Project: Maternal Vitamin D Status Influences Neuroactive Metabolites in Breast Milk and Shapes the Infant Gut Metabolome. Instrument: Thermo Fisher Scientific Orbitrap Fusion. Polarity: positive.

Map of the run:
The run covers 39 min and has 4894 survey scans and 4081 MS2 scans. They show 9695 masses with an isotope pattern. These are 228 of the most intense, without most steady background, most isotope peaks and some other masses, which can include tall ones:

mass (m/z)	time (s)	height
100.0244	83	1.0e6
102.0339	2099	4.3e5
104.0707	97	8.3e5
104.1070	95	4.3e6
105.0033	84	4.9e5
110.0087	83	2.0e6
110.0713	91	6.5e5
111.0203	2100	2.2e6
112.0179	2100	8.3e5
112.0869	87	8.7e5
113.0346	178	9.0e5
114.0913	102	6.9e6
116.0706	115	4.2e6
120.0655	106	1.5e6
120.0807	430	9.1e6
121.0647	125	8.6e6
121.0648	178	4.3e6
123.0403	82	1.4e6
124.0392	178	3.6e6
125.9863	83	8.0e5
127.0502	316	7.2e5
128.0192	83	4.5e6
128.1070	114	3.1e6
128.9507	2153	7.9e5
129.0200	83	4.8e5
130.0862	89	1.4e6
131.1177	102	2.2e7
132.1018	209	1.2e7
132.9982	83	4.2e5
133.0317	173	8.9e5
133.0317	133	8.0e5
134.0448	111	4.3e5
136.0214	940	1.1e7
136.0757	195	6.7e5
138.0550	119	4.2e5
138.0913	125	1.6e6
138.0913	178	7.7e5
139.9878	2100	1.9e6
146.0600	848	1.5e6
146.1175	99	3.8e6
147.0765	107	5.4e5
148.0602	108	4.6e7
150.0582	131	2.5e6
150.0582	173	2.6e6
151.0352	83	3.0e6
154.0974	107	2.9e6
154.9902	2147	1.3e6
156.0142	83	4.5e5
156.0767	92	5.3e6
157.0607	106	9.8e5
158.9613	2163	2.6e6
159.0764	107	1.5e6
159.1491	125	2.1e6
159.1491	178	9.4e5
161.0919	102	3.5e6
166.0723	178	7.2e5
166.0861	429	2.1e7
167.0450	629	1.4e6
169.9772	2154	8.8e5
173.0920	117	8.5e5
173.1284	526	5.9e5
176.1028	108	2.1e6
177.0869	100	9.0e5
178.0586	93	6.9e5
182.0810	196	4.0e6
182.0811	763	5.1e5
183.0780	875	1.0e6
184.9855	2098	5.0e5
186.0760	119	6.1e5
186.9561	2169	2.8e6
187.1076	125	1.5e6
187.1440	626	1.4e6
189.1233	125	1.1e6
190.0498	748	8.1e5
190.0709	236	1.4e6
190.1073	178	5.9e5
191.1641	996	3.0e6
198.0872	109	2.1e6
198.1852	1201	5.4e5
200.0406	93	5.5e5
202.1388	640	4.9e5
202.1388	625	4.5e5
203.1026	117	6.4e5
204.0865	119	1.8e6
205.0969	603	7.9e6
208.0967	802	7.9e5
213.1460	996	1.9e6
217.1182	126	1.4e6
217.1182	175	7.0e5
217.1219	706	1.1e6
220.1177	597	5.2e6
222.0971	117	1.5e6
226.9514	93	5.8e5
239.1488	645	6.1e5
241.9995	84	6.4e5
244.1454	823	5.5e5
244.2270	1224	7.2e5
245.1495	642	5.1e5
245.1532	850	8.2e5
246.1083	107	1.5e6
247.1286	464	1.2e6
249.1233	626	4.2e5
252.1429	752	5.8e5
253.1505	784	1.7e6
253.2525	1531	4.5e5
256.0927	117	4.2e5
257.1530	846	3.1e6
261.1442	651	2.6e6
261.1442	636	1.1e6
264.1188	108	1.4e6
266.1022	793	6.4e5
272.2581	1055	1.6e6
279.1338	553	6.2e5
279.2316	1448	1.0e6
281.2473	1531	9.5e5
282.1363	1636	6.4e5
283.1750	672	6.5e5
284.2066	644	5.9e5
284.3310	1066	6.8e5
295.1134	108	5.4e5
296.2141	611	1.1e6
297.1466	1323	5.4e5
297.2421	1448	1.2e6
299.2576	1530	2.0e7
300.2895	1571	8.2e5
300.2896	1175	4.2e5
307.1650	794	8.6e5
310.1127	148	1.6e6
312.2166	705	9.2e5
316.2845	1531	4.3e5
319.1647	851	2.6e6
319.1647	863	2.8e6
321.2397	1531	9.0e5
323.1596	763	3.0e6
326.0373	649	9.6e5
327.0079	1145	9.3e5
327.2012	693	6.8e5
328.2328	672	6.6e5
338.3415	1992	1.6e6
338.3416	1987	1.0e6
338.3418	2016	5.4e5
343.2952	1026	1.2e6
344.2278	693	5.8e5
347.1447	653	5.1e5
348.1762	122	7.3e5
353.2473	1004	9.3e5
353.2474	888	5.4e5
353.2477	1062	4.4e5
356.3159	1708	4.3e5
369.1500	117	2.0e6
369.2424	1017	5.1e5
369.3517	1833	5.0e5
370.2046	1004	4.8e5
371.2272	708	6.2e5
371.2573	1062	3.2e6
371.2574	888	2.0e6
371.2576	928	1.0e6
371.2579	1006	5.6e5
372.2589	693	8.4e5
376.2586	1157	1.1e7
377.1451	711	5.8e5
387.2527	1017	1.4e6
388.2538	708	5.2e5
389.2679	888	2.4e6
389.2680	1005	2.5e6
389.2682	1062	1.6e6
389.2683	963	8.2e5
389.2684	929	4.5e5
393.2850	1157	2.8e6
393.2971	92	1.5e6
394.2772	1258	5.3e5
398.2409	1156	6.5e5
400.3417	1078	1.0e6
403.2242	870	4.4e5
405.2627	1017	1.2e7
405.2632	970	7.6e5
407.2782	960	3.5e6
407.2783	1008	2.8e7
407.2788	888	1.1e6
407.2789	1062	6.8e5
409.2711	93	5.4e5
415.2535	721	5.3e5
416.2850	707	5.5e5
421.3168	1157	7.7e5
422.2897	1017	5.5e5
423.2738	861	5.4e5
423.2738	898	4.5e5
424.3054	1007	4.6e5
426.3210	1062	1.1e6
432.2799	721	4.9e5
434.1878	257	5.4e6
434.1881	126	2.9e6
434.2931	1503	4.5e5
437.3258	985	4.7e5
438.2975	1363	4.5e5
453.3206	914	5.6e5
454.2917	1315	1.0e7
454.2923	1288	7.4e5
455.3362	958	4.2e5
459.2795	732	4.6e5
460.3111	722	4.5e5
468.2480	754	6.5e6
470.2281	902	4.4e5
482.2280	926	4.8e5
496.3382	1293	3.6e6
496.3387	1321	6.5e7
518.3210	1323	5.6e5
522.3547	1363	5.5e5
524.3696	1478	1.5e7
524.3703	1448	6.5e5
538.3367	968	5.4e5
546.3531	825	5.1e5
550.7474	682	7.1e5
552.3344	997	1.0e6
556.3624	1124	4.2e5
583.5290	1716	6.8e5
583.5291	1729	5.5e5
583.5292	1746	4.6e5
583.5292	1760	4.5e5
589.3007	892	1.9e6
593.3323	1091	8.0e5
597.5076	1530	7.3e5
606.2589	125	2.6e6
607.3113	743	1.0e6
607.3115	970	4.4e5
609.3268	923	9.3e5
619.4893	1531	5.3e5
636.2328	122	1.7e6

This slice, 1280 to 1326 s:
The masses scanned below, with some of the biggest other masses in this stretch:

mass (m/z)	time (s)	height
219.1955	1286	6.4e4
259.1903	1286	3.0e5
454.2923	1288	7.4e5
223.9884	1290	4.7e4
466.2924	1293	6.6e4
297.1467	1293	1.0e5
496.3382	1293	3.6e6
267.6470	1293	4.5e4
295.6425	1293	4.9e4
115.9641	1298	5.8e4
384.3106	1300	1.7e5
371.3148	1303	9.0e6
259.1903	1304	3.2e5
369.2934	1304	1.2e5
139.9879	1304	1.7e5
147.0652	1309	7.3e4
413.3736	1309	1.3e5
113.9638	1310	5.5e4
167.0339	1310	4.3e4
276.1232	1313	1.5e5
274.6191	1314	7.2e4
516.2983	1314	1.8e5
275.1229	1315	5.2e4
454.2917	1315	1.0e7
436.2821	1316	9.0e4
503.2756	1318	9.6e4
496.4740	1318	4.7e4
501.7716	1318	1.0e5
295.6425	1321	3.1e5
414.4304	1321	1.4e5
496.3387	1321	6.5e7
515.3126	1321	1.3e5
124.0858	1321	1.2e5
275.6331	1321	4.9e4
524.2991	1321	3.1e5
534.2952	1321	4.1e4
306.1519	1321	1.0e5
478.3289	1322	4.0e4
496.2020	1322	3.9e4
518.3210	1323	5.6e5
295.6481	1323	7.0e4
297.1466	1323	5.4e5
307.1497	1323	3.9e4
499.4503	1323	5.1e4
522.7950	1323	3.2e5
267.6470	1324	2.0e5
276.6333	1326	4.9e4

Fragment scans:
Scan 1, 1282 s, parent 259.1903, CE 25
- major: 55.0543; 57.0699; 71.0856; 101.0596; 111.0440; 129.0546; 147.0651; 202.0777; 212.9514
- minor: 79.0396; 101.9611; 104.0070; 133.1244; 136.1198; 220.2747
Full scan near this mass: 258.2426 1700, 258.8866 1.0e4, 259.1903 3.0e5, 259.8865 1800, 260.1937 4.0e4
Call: [M+H]+ of C14H26O4; probably Mono(2-ethylhexyl) adipate, CCCCC(CC)COC(=O)CCCCC(=O)O or a near isomer. (p = 0.81). Class: Fatty Acyls.
Peak formulas, by exact mass: 55.0543: C4H7+ | 57.0699: C4H9+ | 71.0856: C5H11+ (C9H16O4 lost) | 79.0396: C2H7O3+ (C12H20O lost) | 101.0596: C5H9O2+ (C9H18O2 lost) | 111.0440: C6H7O2+ | 129.0546: C6H9O3+ (C8H18O lost) | 147.0651: C6H11O4+ (C8H16 lost)
Possible structures for C14H26O4 [M+H]+ (probability): Mono(2-ethylhexyl) adipate, CCCCC(CC)COC(=O)CCCCC(=O)O, p=0.20 | Diisobutyl adipate, CC(C)COC(=O)CCCCC(=O)OCC(C)C, p=0.04 | none of these, p=0.76

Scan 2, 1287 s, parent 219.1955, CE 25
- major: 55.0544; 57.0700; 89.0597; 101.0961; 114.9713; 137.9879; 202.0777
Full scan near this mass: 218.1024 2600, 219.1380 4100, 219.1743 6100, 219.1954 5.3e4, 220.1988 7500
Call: C12H27O3+; most likely C12H26O3 as [M+H]+. No structure assigned. (p = 0.99). Class: Organooxygen compounds.
Peak formulas, by exact mass: 55.0544: C4H7+ | 57.0700: C4H9+ (C8H18O3 lost) | 101.0961: C6H13O+ (C6H14O2 lost)

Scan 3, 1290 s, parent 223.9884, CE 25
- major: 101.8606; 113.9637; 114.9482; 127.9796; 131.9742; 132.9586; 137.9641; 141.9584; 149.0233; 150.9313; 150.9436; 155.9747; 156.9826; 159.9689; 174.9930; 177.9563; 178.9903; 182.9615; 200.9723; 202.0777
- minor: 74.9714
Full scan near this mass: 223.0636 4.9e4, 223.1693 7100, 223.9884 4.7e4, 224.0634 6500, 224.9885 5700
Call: Likely inorganic or metal-containing ion. (p = 0.80)

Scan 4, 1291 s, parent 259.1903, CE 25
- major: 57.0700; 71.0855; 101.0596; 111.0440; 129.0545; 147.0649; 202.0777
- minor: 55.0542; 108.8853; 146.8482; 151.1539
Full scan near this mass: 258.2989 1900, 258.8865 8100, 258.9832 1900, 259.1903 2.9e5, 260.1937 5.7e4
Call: [M+H]+ of C14H26O4; probably Mono(2-ethylhexyl) adipate, CCCCC(CC)COC(=O)CCCCC(=O)O or a near isomer. (p = 0.82). Class: Fatty Acyls.
Peak formulas, by exact mass: 55.0542: C4H7+ | 57.0700: C4H9+ | 71.0855: C5H11+ (C9H16O4 lost) | 101.0596: C5H9O2+ (C9H18O2 lost) | 111.0440: C6H7O2+ | 129.0545: C6H9O3+ (C8H18O lost) | 147.0649: C6H11O4+ (C8H16 lost)
Possible structures for C14H26O4 [M+H]+ (probability): Mono(2-ethylhexyl) adipate, CCCCC(CC)COC(=O)CCCCC(=O)O, p=0.20 | Diisobutyl adipate, CC(C)COC(=O)CCCCC(=O)OCC(C)C, p=0.04 | none of these, p=0.76

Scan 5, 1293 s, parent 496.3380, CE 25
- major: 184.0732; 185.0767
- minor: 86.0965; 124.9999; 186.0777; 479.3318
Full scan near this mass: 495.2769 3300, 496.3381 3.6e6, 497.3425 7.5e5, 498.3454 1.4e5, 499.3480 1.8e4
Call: The ion is C24H51NO7P+. (p = 0.99). Class: Glycerophospholipids.
Peak formulas, by exact mass: 184.0732: C5H15NO4P+

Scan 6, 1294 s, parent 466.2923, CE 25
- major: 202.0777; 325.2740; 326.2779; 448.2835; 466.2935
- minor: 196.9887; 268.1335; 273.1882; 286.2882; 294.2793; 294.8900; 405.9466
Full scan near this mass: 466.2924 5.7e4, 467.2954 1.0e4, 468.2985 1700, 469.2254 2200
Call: Lipid: LPE 17:1 (C22H44NO7P, [M+H]+).
Peak formulas, by exact mass: 294.2793: C19H36NO+ (C3H9O6P lost) | 325.2740: C20H37O3+ (C2H8NO4P lost) | 448.2835: C22H43NO6P+ (H2O lost) | 466.2935: C22H45NO7P+ precursor

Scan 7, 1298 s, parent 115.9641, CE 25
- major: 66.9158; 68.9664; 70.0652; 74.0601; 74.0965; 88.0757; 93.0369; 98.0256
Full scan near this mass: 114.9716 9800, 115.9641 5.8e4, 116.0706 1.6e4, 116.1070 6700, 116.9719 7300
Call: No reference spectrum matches. No formula scored well.

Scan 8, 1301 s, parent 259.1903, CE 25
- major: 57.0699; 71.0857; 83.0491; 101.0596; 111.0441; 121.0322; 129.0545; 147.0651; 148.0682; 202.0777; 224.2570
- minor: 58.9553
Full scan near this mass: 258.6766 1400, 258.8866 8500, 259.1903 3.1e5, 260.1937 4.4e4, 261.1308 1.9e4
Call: [M+H]+ of C14H26O4; probably Mono(2-ethylhexyl) adipate, CCCCC(CC)COC(=O)CCCCC(=O)O or a near isomer. (p = 0.82). Class: Fatty Acyls.
Peak formulas, by exact mass: 57.0699: C4H9+ | 71.0857: C5H11+ (C9H16O4 lost) | 83.0491: C5H7O+ (C9H20O3 lost) | 101.0596: C5H9O2+ (C9H18O2 lost) | 111.0441: C6H7O2+ | 129.0545: C6H9O3+ (C8H18O lost) | 147.0651: C6H11O4+ (C8H16 lost)
Possible structures for C14H26O4 [M+H]+ (probability): Mono(2-ethylhexyl) adipate, CCCCC(CC)COC(=O)CCCCC(=O)O, p=0.20 | Diisobutyl adipate, CC(C)COC(=O)CCCCC(=O)OCC(C)C, p=0.04 | none of these, p=0.76

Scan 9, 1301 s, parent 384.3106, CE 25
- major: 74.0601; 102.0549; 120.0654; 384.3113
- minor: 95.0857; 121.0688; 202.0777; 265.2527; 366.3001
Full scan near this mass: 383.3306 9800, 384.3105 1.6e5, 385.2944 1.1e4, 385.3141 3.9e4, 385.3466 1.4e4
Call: The ion is C22H42NO4+. (p = 1.00). Class: Carboxylic acids and derivatives.
Peak formulas, by exact mass: 74.0601: C3H8NO+ | 102.0549: C4H8NO2+ | 120.0654: C4H10NO3+ | 366.3001: C22H40NO3+ (H2O lost) | 384.3113: C22H42NO4+ precursor

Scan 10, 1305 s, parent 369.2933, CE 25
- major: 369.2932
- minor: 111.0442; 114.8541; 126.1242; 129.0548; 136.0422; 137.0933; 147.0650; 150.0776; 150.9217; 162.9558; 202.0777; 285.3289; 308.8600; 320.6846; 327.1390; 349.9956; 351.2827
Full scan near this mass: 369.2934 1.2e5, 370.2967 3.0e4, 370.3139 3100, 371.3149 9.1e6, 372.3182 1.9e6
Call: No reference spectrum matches. No formula scored well. Mass differences fit H2O to 351.2827. By mass alone: 150.0776 C6H8N5+, 147.0650 C6H11O4+, 129.0548 C6H9O3+, 111.0442 C6H7O2+.

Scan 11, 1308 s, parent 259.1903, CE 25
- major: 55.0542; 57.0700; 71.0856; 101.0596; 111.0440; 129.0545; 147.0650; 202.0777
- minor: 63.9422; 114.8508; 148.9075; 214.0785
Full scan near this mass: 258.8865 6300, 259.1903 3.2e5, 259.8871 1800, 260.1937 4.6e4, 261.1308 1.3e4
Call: [M+H]+ of C14H26O4; probably Mono(2-ethylhexyl) adipate, CCCCC(CC)COC(=O)CCCCC(=O)O or a near isomer. (p = 0.82). Class: Fatty Acyls.
Peak formulas, by exact mass: 55.0542: C4H7+ | 57.0700: C4H9+ | 71.0856: C5H11+ (C9H16O4 lost) | 101.0596: C5H9O2+ (C9H18O2 lost) | 111.0440: C6H7O2+ | 129.0545: C6H9O3+ (C8H18O lost) | 147.0650: C6H11O4+ (C8H16 lost)
Possible structures for C14H26O4 [M+H]+ (probability): Mono(2-ethylhexyl) adipate, CCCCC(CC)COC(=O)CCCCC(=O)O, p=0.20 | Diisobutyl adipate, CC(C)COC(=O)CCCCC(=O)OCC(C)C, p=0.04 | none of these, p=0.76

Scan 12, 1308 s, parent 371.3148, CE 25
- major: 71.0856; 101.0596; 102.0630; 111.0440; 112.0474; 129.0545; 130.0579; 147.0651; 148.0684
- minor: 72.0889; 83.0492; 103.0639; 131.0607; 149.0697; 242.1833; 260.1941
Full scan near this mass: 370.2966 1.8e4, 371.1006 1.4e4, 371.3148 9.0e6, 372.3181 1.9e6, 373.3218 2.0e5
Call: [M+H]+ of C22H42O4; best candidate, uncertain: Di(2-ethylhexyl) adipate, CCCCC(CC)COC(=O)CCCCC(=O)OCC(CC)CCCC. (p = 0.69). Class: Fatty Acyls.
Peak formulas, by exact mass: 71.0856: C5H11+ | 83.0492: C5H7O+ | 101.0596: C5H9O2+ | 111.0440: C6H7O2+ | 129.0545: C6H9O3+ | 147.0651: C6H11O4+
Possible structures for C22H42O4 [M+H]+ (probability): Di(2-ethylhexyl) adipate, CCCCC(CC)COC(=O)CCCCC(=O)OCC(CC)CCCC, p=0.69 | none of these, p=0.31

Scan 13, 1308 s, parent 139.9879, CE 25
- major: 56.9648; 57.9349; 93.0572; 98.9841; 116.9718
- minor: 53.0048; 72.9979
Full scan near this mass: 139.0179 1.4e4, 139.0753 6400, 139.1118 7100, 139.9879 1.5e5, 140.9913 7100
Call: Likely inorganic or metal-containing ion. (p = 0.80)

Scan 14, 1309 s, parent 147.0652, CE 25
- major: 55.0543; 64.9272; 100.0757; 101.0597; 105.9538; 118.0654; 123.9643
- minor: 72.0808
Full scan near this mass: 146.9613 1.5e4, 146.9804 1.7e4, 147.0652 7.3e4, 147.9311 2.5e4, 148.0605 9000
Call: The ion is C6H11O4+. Some main peaks are unassigned, so the spectrum may be mixed.

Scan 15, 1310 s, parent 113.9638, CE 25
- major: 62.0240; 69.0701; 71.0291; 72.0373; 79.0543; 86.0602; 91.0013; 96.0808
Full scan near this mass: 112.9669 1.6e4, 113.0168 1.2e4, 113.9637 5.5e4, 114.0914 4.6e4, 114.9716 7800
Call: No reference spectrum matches. No formula scored well. The spectrum may be mixed.

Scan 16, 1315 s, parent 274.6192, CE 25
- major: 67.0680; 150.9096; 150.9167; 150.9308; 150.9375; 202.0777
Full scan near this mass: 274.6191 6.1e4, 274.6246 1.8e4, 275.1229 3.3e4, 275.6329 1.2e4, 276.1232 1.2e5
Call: Likely inorganic or metal-containing ion. (p = 0.65) The spectrum may be mixed.

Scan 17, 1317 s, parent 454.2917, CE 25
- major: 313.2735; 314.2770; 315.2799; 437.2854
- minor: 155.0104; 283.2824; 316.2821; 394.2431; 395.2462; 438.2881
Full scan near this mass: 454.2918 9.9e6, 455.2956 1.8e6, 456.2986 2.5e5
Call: The ion is C21H45NO7P+.

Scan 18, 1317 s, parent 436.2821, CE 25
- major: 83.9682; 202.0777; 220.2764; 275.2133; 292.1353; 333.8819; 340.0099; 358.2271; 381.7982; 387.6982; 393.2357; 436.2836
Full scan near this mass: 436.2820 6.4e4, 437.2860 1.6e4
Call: The ion is C21H43NO6P+. This ion alone may not settle the call.

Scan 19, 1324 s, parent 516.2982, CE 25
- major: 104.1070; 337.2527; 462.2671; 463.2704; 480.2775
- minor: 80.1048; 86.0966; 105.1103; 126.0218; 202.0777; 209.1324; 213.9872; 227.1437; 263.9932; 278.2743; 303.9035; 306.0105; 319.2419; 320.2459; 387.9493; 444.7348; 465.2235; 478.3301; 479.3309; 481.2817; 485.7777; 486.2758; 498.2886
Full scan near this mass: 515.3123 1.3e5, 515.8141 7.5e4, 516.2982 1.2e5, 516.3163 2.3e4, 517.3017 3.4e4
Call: [M+H]+ of C26H45NO7S; probably Taurocholic acid, CC(CCC(=O)NCCS(=O)(=O)O)C1CCC2C3C(O)CC4CC(O)CCC4(C)C3CC(O)C12C or a near isomer. (p = 0.87). Class: Steroids and steroid derivatives.
Peak formulas, by exact mass: 86.0966: C5H12N+ | 104.1070: C5H14NO+ | 126.0218: C2H8NO3S+ | 209.1324: C16H17+ | 227.1437: C16H19O+ | 319.2419: C24H31+ | 337.2527: C24H33O+ | 462.2671: C26H40NO4S+ (3 H2O lost) | 480.2775: C26H42NO5S+ (2 H2O lost) | 498.2886: C26H44NO6S+ (H2O lost)
Possible structures for C26H45NO7S [M+H]+ (probability): Taurocholic acid, CC(CCC(=O)NCCS(=O)(=O)O)C1CCC2C3C(O)CC4CC(O)CCC4(C)C3CC(O)C12C, p=0.48 | CC(CCC(=O)NCCS(=O)(=O)O)C1CCC2C3(O)CCC4CC(O)CCC4(C)C3CC(O)C12C, p=0.15 | CC1CC(O)CC2CC(O)C3C(CC(O)C4(C)C(C(C)CCC(=O)NCCS(=O)(=O)O)CCC34)C12, p=0.04 | CC(CCC(=O)NCCS(=O)(=O)O)C1CCC2C3C(O)CC4CC(O)CCC4(C)C3(O)CCC12C, p=0.03 | none of these, p=0.30

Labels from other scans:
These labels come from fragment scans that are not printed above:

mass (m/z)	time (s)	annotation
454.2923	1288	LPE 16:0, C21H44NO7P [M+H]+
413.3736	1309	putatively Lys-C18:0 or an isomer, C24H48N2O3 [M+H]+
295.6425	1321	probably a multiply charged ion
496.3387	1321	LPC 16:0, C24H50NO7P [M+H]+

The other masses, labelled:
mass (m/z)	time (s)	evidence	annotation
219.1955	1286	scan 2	probably C12H26O3 [M+H]+
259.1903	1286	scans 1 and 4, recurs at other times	likely Mono(2-ethylhexyl) adipate or an isomer, C14H26O4 [M+H]+, usually a lab contaminant (perhaps background, or a peak's tail)
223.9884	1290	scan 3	probably an inorganic or metal-containing ion
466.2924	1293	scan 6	LPE 17:1, C22H44NO7P [M+H]+
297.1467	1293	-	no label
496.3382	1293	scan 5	C24H51NO7P+
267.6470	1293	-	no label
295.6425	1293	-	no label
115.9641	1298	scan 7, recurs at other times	no label (perhaps background, or a peak's tail)
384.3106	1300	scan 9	C22H42NO4+
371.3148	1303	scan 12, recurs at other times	tentatively Di(2-ethylhexyl) adipate, C22H42O4 [M+H]+, usually a lab contaminant (perhaps background, or a peak's tail)
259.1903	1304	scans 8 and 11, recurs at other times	likely Mono(2-ethylhexyl) adipate or an isomer, C14H26O4 [M+H]+, usually a lab contaminant (perhaps background, or a peak's tail)
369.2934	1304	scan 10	no label
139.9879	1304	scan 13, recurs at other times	probably an inorganic or metal-containing ion (perhaps background, or a peak's tail)
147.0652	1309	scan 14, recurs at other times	probably C6H11O4+ (the spectrum may be mixed) (perhaps background, or a peak's tail)
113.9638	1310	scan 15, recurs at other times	no label (perhaps background, or a peak's tail)
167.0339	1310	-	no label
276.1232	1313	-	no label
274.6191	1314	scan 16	probably an inorganic or metal-containing ion
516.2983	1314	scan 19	likely Taurocholic acid or an isomer, C26H45NO7S [M+H]+
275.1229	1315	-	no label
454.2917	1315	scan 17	probably C21H45NO7P+
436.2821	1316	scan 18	probably C21H43NO6P+
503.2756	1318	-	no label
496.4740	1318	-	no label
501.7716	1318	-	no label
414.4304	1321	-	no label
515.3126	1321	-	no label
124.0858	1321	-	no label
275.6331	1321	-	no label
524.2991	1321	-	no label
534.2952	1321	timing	probably [M+K]+ of the molecule that gives 496.3387 (LPC 16:0)
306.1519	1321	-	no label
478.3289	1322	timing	probably [M+H-H2O]+ of the molecule that gives 496.3387 (LPC 16:0)
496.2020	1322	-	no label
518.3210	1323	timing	probably [M+Na]+ of the molecule that gives 496.3387 (LPC 16:0)
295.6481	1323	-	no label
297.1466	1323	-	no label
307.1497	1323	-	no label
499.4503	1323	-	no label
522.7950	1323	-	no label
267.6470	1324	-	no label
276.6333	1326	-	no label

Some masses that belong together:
- At 1321 s, 4 masses probably come from one molecule, LPC 16:0 (C24H50NO7P): 496.3387 [M+H]+, 518.3210 [M+Na]+, 534.2952 [M+K]+ and 478.3289 [M+H-H2O]+.